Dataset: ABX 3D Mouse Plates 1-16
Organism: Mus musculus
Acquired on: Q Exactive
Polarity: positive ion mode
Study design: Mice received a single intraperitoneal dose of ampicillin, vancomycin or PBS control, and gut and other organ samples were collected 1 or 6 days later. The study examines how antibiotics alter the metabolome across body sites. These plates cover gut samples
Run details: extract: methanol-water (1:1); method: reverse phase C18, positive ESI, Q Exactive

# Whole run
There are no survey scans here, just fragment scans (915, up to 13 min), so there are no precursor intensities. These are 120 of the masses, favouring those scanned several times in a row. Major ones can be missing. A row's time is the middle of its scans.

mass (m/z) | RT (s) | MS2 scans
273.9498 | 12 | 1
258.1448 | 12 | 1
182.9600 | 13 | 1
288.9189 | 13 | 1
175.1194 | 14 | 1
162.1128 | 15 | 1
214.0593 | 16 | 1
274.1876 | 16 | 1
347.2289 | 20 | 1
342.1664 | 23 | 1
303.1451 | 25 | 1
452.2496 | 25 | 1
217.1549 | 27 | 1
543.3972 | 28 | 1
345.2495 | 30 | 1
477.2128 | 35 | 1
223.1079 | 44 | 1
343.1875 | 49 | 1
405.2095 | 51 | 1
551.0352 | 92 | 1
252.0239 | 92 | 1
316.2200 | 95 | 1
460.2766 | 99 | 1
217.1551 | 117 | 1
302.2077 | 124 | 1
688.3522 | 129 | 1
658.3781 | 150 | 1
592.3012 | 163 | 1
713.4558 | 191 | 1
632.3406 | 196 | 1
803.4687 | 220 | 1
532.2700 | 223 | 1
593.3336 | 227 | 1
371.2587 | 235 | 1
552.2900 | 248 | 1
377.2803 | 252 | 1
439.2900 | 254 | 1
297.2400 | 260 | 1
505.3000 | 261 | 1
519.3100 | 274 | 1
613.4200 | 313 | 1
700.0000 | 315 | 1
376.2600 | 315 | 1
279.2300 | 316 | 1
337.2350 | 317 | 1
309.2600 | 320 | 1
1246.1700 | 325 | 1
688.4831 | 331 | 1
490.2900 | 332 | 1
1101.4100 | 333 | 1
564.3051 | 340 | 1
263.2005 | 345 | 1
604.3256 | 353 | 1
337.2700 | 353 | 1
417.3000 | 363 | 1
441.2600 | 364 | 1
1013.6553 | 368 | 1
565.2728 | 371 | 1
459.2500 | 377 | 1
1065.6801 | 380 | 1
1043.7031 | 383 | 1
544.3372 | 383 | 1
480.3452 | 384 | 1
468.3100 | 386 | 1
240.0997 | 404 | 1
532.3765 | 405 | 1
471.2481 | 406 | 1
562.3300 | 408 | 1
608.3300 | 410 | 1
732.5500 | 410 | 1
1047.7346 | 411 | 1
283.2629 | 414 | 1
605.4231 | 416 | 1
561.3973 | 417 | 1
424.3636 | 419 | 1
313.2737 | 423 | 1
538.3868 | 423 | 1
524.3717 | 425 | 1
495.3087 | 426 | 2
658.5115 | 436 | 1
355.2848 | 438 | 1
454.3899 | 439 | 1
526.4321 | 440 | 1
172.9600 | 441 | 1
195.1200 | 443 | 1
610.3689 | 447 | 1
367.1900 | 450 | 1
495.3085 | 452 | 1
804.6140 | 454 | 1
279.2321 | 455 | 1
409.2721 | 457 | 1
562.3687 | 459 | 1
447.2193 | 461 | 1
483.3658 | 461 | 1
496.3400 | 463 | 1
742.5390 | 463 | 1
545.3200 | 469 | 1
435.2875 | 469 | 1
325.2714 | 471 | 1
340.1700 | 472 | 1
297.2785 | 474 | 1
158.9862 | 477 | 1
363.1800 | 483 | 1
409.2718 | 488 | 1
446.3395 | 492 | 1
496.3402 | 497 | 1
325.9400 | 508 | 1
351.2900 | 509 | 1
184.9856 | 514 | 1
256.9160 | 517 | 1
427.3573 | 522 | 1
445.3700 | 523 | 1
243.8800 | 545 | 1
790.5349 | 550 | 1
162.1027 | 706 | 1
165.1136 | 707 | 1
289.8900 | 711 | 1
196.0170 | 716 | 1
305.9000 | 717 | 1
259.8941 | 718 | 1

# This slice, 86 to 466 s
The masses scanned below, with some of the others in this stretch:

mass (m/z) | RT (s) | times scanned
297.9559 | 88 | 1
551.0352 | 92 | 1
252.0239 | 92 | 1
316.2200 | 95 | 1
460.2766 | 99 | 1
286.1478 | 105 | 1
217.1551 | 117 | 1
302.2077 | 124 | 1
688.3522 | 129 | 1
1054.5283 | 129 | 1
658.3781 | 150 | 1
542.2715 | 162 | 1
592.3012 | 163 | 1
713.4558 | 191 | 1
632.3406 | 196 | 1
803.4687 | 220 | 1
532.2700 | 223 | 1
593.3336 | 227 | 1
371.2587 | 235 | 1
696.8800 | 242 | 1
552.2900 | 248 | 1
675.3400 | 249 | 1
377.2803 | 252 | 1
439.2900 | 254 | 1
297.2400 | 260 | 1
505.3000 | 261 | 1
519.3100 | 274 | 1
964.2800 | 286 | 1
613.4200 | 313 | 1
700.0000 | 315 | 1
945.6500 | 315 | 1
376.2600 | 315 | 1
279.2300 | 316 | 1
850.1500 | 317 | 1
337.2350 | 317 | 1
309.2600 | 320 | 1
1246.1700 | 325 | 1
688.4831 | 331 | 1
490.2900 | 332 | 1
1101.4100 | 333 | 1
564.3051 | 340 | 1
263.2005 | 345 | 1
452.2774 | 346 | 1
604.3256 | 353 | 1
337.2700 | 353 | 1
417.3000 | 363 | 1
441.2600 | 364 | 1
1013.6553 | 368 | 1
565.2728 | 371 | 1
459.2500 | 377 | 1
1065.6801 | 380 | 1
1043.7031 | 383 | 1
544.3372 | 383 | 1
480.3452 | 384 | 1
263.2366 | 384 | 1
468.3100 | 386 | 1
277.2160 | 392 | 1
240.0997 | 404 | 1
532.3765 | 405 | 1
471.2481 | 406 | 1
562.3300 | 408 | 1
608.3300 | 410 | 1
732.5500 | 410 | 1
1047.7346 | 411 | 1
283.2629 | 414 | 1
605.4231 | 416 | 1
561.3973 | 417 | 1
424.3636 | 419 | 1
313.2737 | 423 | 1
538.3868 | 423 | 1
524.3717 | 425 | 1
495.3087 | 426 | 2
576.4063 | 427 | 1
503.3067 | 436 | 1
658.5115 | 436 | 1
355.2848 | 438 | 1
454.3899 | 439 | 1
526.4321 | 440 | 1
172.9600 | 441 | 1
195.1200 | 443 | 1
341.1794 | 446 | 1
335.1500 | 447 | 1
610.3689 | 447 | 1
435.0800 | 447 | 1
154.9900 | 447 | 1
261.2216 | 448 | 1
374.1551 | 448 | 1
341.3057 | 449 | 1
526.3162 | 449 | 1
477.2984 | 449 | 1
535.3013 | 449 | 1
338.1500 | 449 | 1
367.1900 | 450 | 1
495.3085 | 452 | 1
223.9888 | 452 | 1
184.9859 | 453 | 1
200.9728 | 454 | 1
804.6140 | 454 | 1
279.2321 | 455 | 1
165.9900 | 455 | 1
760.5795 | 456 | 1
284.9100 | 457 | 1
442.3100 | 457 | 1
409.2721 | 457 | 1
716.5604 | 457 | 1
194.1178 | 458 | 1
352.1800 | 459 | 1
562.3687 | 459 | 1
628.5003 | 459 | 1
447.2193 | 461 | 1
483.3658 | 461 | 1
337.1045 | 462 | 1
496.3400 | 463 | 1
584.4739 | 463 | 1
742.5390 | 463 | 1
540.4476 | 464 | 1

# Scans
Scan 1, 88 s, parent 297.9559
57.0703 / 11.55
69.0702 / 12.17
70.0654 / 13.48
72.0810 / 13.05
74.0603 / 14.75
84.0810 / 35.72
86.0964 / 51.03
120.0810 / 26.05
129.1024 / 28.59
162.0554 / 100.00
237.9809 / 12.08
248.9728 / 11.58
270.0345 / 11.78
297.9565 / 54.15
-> Low-mass fragments fit 86.0964 C5H12N+, 84.0810 C5H10N+, 74.0603 C3H8NO+, 72.0810 C4H10N+, 70.0654 C4H8N+, 69.0702 C5H9+, 57.0703 C4H9+. Commonly read as 86.0964 (leucine or isoleucine immonium), 84.0810 (lysine or pipecolate immonium), though other structures fit.

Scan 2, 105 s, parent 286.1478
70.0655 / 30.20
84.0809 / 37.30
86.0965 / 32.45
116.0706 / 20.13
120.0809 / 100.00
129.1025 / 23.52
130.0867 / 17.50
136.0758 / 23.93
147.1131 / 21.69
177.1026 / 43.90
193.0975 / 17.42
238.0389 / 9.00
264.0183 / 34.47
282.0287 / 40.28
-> Low-mass fragments fit 147.1131 C6H15N2O2+, 136.0758 C8H10NO+, 130.0867 C6H12NO2+, 129.1025 C6H13N2O+, 120.0809 C8H10N+, 116.0706 C5H10NO2+, 86.0965 C5H12N+, 84.0809 C5H10N+, 70.0655 C4H8N+. Commonly read as 136.0758 (tyrosine immonium), 120.0809 (phenylalanine immonium), 86.0965 (leucine or isoleucine immonium), though other structures fit.

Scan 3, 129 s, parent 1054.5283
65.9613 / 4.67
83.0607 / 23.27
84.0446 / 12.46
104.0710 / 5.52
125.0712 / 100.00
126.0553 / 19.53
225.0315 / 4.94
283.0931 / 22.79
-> Low-mass fragments fit 126.0553 C6H8NO2+, 125.0712 C6H9N2O+, 104.0710 C4H10NO2+, 84.0446 C4H6NO+, 83.0607 C4H7N2+.

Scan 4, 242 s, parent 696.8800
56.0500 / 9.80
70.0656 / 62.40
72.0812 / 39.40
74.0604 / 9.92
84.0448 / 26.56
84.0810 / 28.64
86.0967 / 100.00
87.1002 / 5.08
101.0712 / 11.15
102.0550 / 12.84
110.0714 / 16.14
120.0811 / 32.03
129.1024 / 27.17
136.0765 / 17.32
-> Low-mass fragments fit 136.0765 C8H10NO+, 129.1024 C6H13N2O+, 120.0811 C8H10N+, 110.0714 C5H8N3+, 102.0550 C4H8NO2+, 101.0712 C4H9N2O+, 86.0967 C5H12N+, 84.0810 C5H10N+, 84.0448 C4H6NO+, 74.0604 C3H8NO+, 72.0812 C4H10N+, 70.0656 C4H8N+, 56.0500 C3H6N+. Commonly read as 136.0765 (tyrosine immonium), 120.0811 (phenylalanine immonium), 110.0714 (histidine immonium), though other structures fit.

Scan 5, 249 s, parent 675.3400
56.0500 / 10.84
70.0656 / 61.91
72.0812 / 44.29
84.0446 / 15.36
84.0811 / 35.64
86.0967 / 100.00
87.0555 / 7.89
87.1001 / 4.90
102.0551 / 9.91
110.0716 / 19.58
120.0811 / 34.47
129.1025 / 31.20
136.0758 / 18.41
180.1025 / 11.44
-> Low-mass fragments fit 136.0758 C8H10NO+, 129.1025 C6H13N2O+, 120.0811 C8H10N+, 110.0716 C5H8N3+, 102.0551 C4H8NO2+, 87.0555 C3H7N2O+, 86.0967 C5H12N+, 84.0811 C5H10N+, 84.0446 C4H6NO+, 72.0812 C4H10N+, 70.0656 C4H8N+, 56.0500 C3H6N+. Commonly read as 136.0758 (tyrosine immonium), 120.0811 (phenylalanine immonium), 110.0716 (histidine immonium), though other structures fit.

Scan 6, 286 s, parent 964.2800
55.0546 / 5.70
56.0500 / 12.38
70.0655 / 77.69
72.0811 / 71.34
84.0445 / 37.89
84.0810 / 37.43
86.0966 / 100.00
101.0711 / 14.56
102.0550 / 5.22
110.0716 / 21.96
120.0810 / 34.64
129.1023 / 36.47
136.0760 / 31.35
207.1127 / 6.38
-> Low-mass fragments fit 136.0760 C8H10NO+, 129.1023 C6H13N2O+, 120.0810 C8H10N+, 110.0716 C5H8N3+, 102.0550 C4H8NO2+, 101.0711 C4H9N2O+, 86.0966 C5H12N+, 84.0810 C5H10N+, 84.0445 C4H6NO+, 72.0811 C4H10N+, 70.0655 C4H8N+, 56.0500 C3H6N+, 55.0546 C4H7+. Commonly read as 136.0760 (tyrosine immonium), 120.0810 (phenylalanine immonium), 110.0716 (histidine immonium), though other structures fit.

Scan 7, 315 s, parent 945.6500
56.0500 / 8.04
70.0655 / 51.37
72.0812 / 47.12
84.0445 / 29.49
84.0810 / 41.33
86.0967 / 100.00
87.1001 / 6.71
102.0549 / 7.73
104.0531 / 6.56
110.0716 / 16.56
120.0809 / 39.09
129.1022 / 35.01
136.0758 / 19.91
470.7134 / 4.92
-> Low-mass fragments fit 136.0758 C8H10NO+, 129.1022 C6H13N2O+, 120.0809 C8H10N+, 110.0716 C5H8N3+, 102.0549 C4H8NO2+, 86.0967 C5H12N+, 84.0810 C5H10N+, 84.0445 C4H6NO+, 72.0812 C4H10N+, 70.0655 C4H8N+, 56.0500 C3H6N+. Commonly read as 136.0758 (tyrosine immonium), 120.0809 (phenylalanine immonium), 110.0716 (histidine immonium), though other structures fit.

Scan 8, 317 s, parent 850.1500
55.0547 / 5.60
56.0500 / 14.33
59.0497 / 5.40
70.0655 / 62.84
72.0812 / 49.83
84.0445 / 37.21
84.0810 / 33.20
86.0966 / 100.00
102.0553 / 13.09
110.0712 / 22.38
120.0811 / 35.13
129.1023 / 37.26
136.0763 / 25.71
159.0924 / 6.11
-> Low-mass fragments fit 159.0924 C10H11N2+, 136.0763 C8H10NO+, 129.1023 C6H13N2O+, 120.0811 C8H10N+, 110.0712 C5H8N3+, 102.0553 C4H8NO2+, 86.0966 C5H12N+, 84.0810 C5H10N+, 84.0445 C4H6NO+, 72.0812 C4H10N+, 70.0655 C4H8N+, 59.0497 C3H7O+, 56.0500 C3H6N+, 55.0547 C4H7+. Commonly read as 136.0763 (tyrosine immonium), 120.0811 (phenylalanine immonium), 110.0712 (histidine immonium), though other structures fit.

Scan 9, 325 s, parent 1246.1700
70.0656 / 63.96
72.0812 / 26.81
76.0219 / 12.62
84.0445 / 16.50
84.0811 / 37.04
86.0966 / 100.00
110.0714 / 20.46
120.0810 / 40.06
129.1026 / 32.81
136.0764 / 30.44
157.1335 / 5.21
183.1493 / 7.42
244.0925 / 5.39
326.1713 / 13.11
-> Low-mass fragments fit 157.1335 C8H17N2O+, 136.0764 C8H10NO+, 129.1026 C6H13N2O+, 120.0810 C8H10N+, 110.0714 C5H8N3+, 86.0966 C5H12N+, 84.0811 C5H10N+, 84.0445 C4H6NO+, 72.0812 C4H10N+, 70.0656 C4H8N+. Commonly read as 136.0764 (tyrosine immonium), 120.0810 (phenylalanine immonium), 110.0714 (histidine immonium), though other structures fit.

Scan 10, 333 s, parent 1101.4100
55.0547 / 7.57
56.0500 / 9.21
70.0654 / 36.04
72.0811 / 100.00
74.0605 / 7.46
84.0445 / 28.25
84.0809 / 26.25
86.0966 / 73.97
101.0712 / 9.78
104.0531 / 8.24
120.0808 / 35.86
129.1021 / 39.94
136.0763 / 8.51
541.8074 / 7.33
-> Low-mass fragments fit 136.0763 C8H10NO+, 120.0808 C8H10N+, 101.0712 C4H9N2O+, 86.0966 C5H12N+, 84.0809 C5H10N+, 84.0445 C4H6NO+, 74.0605 C3H8NO+, 72.0811 C4H10N+, 70.0654 C4H8N+, 56.0500 C3H6N+, 55.0547 C4H7+. Commonly read as 120.0808 (phenylalanine immonium), 86.0966 (leucine or isoleucine immonium), 84.0809 (lysine or pipecolate immonium), though other structures fit.

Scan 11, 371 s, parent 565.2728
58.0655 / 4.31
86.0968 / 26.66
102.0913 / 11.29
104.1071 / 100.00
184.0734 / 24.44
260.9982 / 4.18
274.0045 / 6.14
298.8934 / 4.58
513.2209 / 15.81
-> Low-mass fragments fit 104.1071 C5H14NO+, 102.0913 C5H12NO+, 86.0968 C5H12N+. Commonly read as 104.1071 (choline), though other structures fit.

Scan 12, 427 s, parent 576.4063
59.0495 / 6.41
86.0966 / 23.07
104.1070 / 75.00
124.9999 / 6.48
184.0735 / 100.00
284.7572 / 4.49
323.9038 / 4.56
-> Probably LPC 22:2, C30H58NO7P, as [M+H]+.
Peaks:
  59.0495 C3H7O+
  86.0966 C5H12N+
  104.1070 C5H14NO+
  124.9999 C2H6O4P+
  184.0735 C5H15NO4P+

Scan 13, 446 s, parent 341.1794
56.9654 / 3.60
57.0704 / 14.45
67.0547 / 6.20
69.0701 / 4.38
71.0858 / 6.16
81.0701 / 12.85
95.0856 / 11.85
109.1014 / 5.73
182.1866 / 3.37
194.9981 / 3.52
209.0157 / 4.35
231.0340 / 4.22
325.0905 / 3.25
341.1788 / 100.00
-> Formula candidates: C14H29O9+, score 0.08. Low-mass fragments fit 109.1014 C8H13+, 95.0856 C7H11+, 81.0701 C6H9+, 71.0858 C5H11+, 69.0701 C5H9+, 67.0547 C5H7+, 57.0704 C4H9+.

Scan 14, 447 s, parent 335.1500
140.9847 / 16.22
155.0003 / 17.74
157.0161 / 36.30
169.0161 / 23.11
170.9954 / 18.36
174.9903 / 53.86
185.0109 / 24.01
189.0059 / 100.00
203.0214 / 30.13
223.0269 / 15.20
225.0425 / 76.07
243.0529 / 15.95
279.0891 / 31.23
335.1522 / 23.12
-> Probably not a sample metabolite as such: nickel adduct ion, NiC16H27N3O+.

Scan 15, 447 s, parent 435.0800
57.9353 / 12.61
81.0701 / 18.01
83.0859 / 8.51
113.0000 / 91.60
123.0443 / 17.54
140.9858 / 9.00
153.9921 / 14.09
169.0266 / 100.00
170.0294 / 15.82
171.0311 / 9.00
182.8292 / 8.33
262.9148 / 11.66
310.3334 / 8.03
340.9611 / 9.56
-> Formula candidates: C16H20ClN2O10+, score 0.24. Low-mass fragments fit 123.0443 C7H7O2+, 83.0859 C6H11+, 81.0701 C6H9+.

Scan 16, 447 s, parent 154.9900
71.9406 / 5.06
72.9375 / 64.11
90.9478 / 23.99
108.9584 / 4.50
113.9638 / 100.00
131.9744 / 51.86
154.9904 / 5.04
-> Likely inorganic or metal-containing ion.

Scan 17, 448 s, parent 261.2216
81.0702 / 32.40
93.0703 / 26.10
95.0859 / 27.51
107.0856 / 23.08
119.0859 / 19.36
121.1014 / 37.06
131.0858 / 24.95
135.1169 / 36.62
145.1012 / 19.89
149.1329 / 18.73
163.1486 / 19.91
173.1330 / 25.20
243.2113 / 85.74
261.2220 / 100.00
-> A weak lead: FA 18:3, C18H30O2, [M+H-H2O]+.
Peaks:
  81.0702 C6H9+
  93.0703 C7H9+
  95.0859 C7H11+
  107.0856 C8H11+
  119.0859 C9H11+
  121.1014 C9H13+
  131.0858 C10H11+
  135.1169 C10H15+
  145.1012 C11H13+
  149.1329 C11H17+
  163.1486 C12H19+
  173.1330 C13H17+
  243.2113 C18H27+
  261.2220 C18H29O+ (precursor)

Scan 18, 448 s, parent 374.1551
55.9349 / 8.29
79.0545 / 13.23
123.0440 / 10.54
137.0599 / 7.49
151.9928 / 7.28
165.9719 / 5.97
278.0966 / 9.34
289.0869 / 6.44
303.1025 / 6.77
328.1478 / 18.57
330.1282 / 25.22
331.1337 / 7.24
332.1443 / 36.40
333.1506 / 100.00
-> Neutral losses: C2H2O to 332.1443. Low-mass fragments fit 123.0440 C7H7O2+, 79.0545 C6H7+.

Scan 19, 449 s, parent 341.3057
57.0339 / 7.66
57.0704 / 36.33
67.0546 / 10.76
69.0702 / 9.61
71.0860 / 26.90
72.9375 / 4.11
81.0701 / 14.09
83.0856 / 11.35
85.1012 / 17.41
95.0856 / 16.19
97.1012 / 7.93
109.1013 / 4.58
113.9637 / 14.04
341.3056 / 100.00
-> Probably MG 18:0, C21H42O4, as [M+H-H2O]+.
Peaks:
  57.0339 C3H5O+
  57.0704 C4H9+
  67.0546 C5H7+
  69.0702 C5H9+
  71.0860 C5H11+
  81.0701 C6H9+
  83.0856 C6H11+
  85.1012 C6H13+
  95.0856 C7H11+
  97.1012 C7H13+
  109.1013 C8H13+
  341.3056 C21H41O3+ (precursor)

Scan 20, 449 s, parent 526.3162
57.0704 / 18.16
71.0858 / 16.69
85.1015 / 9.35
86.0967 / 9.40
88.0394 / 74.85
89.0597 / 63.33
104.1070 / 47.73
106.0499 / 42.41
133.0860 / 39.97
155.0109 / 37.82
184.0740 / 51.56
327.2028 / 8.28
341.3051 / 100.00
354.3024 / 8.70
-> A weak lead: LPS 18:0, C24H48NO9P, [M+H]+.
Peaks:
  57.0704 C4H9+
  71.0858 C5H11+
  85.1015 C6H13+
  86.0967 C5H12N+
  88.0394 C3H6NO2+
  89.0597 C4H9O2+
  104.1070 C5H14NO+
  106.0499 C3H8NO3+
  133.0860 C6H13O3+
  155.0109 C3H8O5P+
  184.0740 C5H15NO4P+
  341.3051 C21H41O3+

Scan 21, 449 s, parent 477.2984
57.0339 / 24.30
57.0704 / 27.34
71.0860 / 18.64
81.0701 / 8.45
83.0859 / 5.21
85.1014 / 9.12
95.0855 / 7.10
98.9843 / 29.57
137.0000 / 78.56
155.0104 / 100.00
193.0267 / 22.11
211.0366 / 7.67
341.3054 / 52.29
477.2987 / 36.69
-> Ion formula probably C24H46O7P+. Another ion of the same compound would help confirm this.
Peaks:
  57.0339 C3H5O+
  57.0704 C4H9+
  71.0860 C5H11+
  81.0701 C6H9+
  83.0859 C6H11+
  85.1014 C6H13+
  95.0855 C7H11+
  98.9843 H4O4P+
  137.0000 C3H6O4P+
  155.0104 C3H8O5P+
  193.0267 C6H10O5P+
  211.0366 C6H12O6P+
  341.3054 C21H41O3+
  477.2987 C24H46O7P+ (precursor)

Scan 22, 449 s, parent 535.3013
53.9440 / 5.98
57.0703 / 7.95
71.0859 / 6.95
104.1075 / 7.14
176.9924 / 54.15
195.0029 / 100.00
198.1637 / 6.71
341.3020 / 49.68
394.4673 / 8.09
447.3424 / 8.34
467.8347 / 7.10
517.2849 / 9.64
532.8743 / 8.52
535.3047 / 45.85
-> Probably LPG 18:0, C24H49O9P, as [M+Na]+. Another ion of the same compound would help confirm this.
Peaks:
  57.0703 C4H9+
  71.0859 C5H11+
  176.9924 C3H7NaO5P+
  195.0029 C3H9NaO6P+
  535.3047 C24H49NaO9P+ (precursor)

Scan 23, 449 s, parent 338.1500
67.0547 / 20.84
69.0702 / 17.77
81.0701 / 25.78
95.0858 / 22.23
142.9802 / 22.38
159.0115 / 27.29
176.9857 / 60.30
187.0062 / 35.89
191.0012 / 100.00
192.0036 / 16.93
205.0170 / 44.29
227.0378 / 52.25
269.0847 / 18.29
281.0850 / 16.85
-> Low-mass fragments fit 95.0858 C7H11+, 81.0701 C6H9+, 69.0702 C5H9+, 67.0547 C5H7+.

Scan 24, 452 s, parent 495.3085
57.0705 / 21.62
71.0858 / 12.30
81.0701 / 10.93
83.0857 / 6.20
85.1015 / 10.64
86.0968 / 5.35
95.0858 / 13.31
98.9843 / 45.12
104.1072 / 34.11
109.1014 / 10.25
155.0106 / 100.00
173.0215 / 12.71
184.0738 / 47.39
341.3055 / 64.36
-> Low-mass fragments fit 109.1014 C8H13+, 104.1072 C5H14NO+, 95.0858 C7H11+, 86.0968 C5H12N+, 85.1015 C6H13+, 83.0857 C6H11+, 81.0701 C6H9+, 71.0858 C5H11+, 57.0705 C4H9+. Commonly read as 104.1072 (choline), though other structures fit.

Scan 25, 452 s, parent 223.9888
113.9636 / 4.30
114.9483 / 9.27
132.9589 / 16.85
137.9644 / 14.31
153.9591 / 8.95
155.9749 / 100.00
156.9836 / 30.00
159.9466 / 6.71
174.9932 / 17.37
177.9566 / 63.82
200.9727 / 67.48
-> Likely inorganic or metal-containing ion.

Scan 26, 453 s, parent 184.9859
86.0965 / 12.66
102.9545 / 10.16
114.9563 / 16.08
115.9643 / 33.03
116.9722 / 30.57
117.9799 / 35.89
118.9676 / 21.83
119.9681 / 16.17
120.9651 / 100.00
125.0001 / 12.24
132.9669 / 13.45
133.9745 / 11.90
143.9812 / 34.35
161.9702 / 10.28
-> Likely inorganic or metal-containing ion.

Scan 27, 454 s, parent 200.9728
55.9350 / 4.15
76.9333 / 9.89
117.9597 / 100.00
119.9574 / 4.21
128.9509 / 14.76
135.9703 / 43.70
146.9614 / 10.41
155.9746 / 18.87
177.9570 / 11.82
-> Likely inorganic or metal-containing ion.

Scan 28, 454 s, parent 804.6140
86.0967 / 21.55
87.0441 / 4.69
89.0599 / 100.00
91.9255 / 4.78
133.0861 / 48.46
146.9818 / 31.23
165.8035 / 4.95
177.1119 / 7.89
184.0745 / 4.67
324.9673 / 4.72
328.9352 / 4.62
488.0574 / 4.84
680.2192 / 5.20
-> Low-mass fragments fit 133.0861 C6H13O3+, 89.0599 C4H9O2+, 86.0967 C5H12N+. Commonly read as 133.0861 (polyethylene glycol unit), 89.0599 (polyethylene glycol unit), though other structures fit.

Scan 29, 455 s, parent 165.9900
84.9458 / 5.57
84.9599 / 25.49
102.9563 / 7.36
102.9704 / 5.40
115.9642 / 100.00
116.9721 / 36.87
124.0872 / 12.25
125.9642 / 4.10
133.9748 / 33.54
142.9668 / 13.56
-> Likely inorganic or metal-containing ion.

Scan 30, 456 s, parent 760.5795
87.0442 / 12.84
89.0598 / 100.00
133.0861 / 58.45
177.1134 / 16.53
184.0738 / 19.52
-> [M+NH4]+ of C38H78O13; a weak lead is CCCCCCCCCCCCCCOCCOCCOCCOCCOCCOCCOCCOCCOCCOCCOCCOCCO or something close to it.
Peaks:
  87.0442 C4H7O2+
  89.0598 C4H9O2+
  133.0861 C6H13O3+

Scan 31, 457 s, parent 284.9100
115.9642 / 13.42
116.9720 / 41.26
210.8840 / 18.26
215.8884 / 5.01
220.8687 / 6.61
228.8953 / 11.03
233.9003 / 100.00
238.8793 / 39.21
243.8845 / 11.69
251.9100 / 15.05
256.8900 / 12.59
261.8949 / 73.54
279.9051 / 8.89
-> Likely inorganic or metal-containing ion.

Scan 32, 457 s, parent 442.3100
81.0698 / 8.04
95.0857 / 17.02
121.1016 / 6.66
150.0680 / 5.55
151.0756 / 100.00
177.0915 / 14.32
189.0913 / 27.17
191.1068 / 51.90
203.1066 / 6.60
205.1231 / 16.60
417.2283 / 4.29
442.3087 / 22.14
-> Ion formula probably C23H44N3O3S+. Another ion of the same compound would help confirm this.
Peaks:
  81.0698 C6H9+
  95.0857 C7H11+
  121.1016 C9H13+
  151.0756 C9H11O2+
  177.0915 C11H13O2+
  189.0913 C12H13O2+
  191.1068 C12H15O2+
  203.1066 C13H15O2+
  205.1231 C13H17O2+
  442.3087 C23H44N3O3S+ (precursor)

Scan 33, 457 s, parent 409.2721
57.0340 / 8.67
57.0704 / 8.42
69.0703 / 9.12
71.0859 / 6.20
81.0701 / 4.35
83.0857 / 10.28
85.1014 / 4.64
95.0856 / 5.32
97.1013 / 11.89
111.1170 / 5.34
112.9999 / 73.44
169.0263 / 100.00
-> Ion C20H42O6P+, likely [M+H]+ of C20H41O6P; structure open.
Ranked candidates for C20H41O6P [M+H]+:
  CCCCCCCCCCCCCCCC1OCC(COP(=O)(O)OC)O1 (in silico) (0.19)
  other (0.81)
Peaks:
  57.0340 C3H5O+
  57.0704 C4H9+
  69.0703 C5H9+
  71.0859 C5H11+
  81.0701 C6H9+
  83.0857 C6H11+
  85.1014 C6H13+
  95.0856 C7H11+
  97.1013 C7H13+
  111.1170 C8H15+
  112.9999 CH6O4P+
  169.0263 C4H10O5P+

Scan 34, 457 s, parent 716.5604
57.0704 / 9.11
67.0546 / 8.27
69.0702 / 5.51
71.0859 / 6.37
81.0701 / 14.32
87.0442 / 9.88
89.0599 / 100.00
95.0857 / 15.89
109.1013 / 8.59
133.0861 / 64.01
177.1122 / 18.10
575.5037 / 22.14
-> Low-mass fragments fit 133.0861 C6H13O3+, 109.1013 C8H13+, 95.0857 C7H11+, 89.0599 C4H9O2+, 87.0442 C4H7O2+, 81.0701 C6H9+, 71.0859 C5H11+, 69.0702 C5H9+, 67.0546 C5H7+, 57.0704 C4H9+. Commonly read as 133.0861 (polyethylene glycol unit), 89.0599 (polyethylene glycol unit), though other structures fit.

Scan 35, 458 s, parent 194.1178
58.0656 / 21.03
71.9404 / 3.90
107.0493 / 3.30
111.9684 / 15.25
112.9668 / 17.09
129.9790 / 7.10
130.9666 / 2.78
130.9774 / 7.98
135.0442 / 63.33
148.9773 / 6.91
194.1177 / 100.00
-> Ion C11H16NO2+, likely [M]+ of C11H16NO2; structure open.
Ranked candidates for C11H16NO2 [M]+:
  (4-carboxyphenyl)methyl-trimethylazanium, C[N+](C)(C)Cc1ccc(C(=O)O)cc1 (0.51)
  other (0.49)
Peaks:
  58.0656 C3H8N+
  107.0493 C7H7O+
  135.0442 C8H7O2+
  194.1177 C11H16NO2+ (precursor)

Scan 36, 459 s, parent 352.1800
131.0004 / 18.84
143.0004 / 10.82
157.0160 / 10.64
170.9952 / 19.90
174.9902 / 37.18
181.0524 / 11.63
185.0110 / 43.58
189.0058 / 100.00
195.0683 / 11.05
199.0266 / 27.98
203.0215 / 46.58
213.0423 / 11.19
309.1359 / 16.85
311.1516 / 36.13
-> Likely metal adduct ion.

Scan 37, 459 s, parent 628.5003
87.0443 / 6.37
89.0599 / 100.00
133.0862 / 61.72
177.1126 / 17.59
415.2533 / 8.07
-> [M+NH4]+ of C32H66O10; a weak lead is CCCCCCCCCCCCCCOCCOCCOCCOCCOCCOCCOCCOCCOCCO or something close to it.
Peaks:
  87.0443 C4H7O2+
  89.0599 C4H9O2+
  133.0862 C6H13O3+
  177.1126 C8H17O4+
  415.2533 C18H39O10+

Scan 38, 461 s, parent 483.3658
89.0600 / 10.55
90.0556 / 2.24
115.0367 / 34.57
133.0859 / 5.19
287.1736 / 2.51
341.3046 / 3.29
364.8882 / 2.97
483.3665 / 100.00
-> Ion C26H52NaO6+, likely [M+Na]+ of C26H52O6; structure open. This scan alone may not settle the call.
Peaks:
  115.0367 C3H8NaO3+
  341.3046 C21H41O3+
  483.3665 C26H52NaO6+ (precursor)

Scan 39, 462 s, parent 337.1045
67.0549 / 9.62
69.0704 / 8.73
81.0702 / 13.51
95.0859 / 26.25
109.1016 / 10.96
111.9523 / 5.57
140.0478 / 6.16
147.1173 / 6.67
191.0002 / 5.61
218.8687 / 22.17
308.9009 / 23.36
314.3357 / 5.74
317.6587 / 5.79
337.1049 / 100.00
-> Ion C18H18NaO5+, likely [M+Na]+ of C18H18O5; structure open.
Peaks:
  67.0549 C5H7+
  69.0704 C5H9+
  81.0702 C6H9+
  95.0859 C7H11+
  109.1016 C8H13+
  140.0478 C7H8O3+•
  147.1173 C11H15+
  337.1049 C18H18NaO5+ (precursor)

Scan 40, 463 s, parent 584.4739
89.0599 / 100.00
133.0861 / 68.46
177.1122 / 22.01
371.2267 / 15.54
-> [M+NH4]+ of C30H62O9; a weak lead is CCCCCCCCCCCCCCOCCOCCOCCOCCOCCOCCOCCOCCO or something close to it. Likely class: Organooxygen compounds.
Peaks:
  89.0599 C4H9O2+
  133.0861 C6H13O3+
  177.1122 C8H17O4+
  371.2267 C16H35O9+

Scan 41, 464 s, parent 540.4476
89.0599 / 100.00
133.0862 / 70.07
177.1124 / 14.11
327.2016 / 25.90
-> [M+NH4]+ of C28H58O8; a weak lead is CCCCCCCCCCCCCCOCCOCCOCCOCCOCCOCCOCCO or something close to it.
Peaks:
  327.2016 C14H31O8+

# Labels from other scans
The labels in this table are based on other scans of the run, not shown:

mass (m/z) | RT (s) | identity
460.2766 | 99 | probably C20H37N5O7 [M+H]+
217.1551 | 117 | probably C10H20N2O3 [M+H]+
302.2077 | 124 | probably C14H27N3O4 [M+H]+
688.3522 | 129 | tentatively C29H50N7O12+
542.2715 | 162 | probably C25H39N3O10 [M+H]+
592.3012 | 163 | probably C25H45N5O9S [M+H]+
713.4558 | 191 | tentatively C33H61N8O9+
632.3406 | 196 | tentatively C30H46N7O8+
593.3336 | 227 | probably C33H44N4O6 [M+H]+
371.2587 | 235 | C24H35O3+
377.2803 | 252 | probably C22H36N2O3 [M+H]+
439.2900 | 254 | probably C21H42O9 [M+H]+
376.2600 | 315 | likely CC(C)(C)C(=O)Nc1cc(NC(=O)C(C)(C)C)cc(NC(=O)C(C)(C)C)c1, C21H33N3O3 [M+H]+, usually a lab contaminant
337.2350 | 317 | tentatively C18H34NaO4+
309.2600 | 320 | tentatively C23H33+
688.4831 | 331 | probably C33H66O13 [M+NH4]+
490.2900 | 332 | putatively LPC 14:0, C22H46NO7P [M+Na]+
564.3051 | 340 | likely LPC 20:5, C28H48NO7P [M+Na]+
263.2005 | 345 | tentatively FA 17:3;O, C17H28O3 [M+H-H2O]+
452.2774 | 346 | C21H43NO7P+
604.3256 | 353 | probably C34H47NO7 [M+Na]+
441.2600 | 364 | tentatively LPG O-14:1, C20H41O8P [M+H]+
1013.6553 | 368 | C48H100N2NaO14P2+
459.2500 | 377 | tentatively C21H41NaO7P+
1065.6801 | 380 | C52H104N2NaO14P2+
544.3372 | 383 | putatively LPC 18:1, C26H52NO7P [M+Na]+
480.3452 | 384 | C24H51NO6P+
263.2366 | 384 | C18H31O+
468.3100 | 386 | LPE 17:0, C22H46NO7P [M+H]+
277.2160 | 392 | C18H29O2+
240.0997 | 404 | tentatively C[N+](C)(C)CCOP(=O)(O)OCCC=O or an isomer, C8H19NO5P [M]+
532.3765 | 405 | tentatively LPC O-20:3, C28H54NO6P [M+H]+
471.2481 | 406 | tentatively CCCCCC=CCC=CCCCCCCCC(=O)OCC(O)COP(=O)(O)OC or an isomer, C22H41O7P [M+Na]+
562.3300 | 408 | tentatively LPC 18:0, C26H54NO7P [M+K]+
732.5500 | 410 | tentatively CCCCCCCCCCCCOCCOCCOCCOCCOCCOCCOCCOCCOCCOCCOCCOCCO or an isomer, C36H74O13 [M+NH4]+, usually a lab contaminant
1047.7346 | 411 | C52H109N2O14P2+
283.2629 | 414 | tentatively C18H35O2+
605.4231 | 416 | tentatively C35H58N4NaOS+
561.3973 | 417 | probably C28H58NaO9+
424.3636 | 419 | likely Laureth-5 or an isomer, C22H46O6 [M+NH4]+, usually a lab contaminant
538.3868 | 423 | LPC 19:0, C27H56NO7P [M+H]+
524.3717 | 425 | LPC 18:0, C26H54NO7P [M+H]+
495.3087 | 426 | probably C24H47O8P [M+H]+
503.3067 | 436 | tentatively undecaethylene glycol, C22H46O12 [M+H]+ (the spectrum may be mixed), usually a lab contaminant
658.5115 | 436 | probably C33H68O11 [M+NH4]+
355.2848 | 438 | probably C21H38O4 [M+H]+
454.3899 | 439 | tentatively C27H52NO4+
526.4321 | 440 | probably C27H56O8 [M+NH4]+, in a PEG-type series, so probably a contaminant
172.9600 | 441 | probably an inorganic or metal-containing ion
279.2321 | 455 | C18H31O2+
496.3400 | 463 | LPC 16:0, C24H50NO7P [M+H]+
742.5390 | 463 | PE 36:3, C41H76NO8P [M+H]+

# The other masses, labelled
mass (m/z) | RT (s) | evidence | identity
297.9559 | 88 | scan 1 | no label
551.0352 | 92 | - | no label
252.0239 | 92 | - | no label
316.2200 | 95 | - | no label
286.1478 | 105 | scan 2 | no label
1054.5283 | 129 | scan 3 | no label
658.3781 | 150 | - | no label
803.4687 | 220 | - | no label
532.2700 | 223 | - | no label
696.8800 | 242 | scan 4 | no label
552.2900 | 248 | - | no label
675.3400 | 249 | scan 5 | no label
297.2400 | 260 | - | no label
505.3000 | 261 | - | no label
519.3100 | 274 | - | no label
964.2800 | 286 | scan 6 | no label
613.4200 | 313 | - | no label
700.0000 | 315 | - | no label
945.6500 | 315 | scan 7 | no label
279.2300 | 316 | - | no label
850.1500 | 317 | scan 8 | no label
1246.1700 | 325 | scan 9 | no label
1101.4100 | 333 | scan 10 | no label
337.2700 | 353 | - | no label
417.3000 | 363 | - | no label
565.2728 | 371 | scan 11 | no label
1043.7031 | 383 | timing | probably [2M+H]+ of the molecule that gives 544.3372 (putatively LPC 18:1)
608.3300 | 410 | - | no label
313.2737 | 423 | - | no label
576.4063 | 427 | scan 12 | likely LPC 22:2, C30H58NO7P [M+H]+
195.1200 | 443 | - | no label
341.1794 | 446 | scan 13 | no label
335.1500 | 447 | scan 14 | probably a nickel adduct ion
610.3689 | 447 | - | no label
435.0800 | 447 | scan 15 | no label
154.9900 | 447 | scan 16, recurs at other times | probably an inorganic or metal-containing ion (perhaps background, or a peak's tail)
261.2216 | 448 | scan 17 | tentatively FA 18:3, C18H30O2 [M+H-H2O]+
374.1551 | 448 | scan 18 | no label
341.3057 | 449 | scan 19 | likely MG 18:0, C21H42O4 [M+H-H2O]+
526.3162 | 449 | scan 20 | tentatively LPS 18:0, C24H48NO9P [M+H]+
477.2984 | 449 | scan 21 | tentatively C24H46O7P+
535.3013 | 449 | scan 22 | likely LPG 18:0, C24H49O9P [M+Na]+
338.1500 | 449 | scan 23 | no label
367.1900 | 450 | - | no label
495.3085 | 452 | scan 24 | no label
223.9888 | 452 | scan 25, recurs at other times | probably an inorganic or metal-containing ion (perhaps background, or a peak's tail)
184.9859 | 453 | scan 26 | probably an inorganic or metal-containing ion
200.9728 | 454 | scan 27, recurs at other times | probably an inorganic or metal-containing ion (perhaps background, or a peak's tail)
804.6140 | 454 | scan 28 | no label
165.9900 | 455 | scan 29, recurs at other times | probably an inorganic or metal-containing ion (perhaps background, or a peak's tail)
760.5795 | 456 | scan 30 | tentatively CCCCCCCCCCCCCCOCCOCCOCCOCCOCCOCCOCCOCCOCCOCCOCCOCCO or an isomer, C38H78O13 [M+NH4]+, usually a lab contaminant
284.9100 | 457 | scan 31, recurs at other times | probably an inorganic or metal-containing ion (perhaps background, or a peak's tail)
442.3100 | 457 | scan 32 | tentatively C23H44N3O3S+
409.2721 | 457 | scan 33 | probably C20H41O6P [M+H]+
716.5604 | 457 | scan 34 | no label
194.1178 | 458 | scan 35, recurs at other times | probably C11H16NO2 [M]+ (perhaps background, or a peak's tail)
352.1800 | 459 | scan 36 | probably a metal adduct ion
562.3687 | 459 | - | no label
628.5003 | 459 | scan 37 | tentatively CCCCCCCCCCCCCCOCCOCCOCCOCCOCCOCCOCCOCCOCCO or an isomer, C32H66O10 [M+NH4]+, usually a lab contaminant
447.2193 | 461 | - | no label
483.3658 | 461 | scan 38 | probably C26H52O6 [M+Na]+
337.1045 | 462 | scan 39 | probably C18H18O5 [M+Na]+
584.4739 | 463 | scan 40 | tentatively CCCCCCCCCCCCCCOCCOCCOCCOCCOCCOCCOCCOCCO or an isomer, C30H62O9 [M+NH4]+, usually a lab contaminant
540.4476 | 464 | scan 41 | tentatively CCCCCCCCCCCCCCOCCOCCOCCOCCOCCOCCOCCO or an isomer, C28H58O8 [M+NH4]+, usually a lab contaminant

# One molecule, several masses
- At 383 s, 2 masses probably come from one molecule, putatively LPC 18:1 (C26H52NO7P): 544.3372 [M+Na]+ and 1043.7031 [2M+H]+.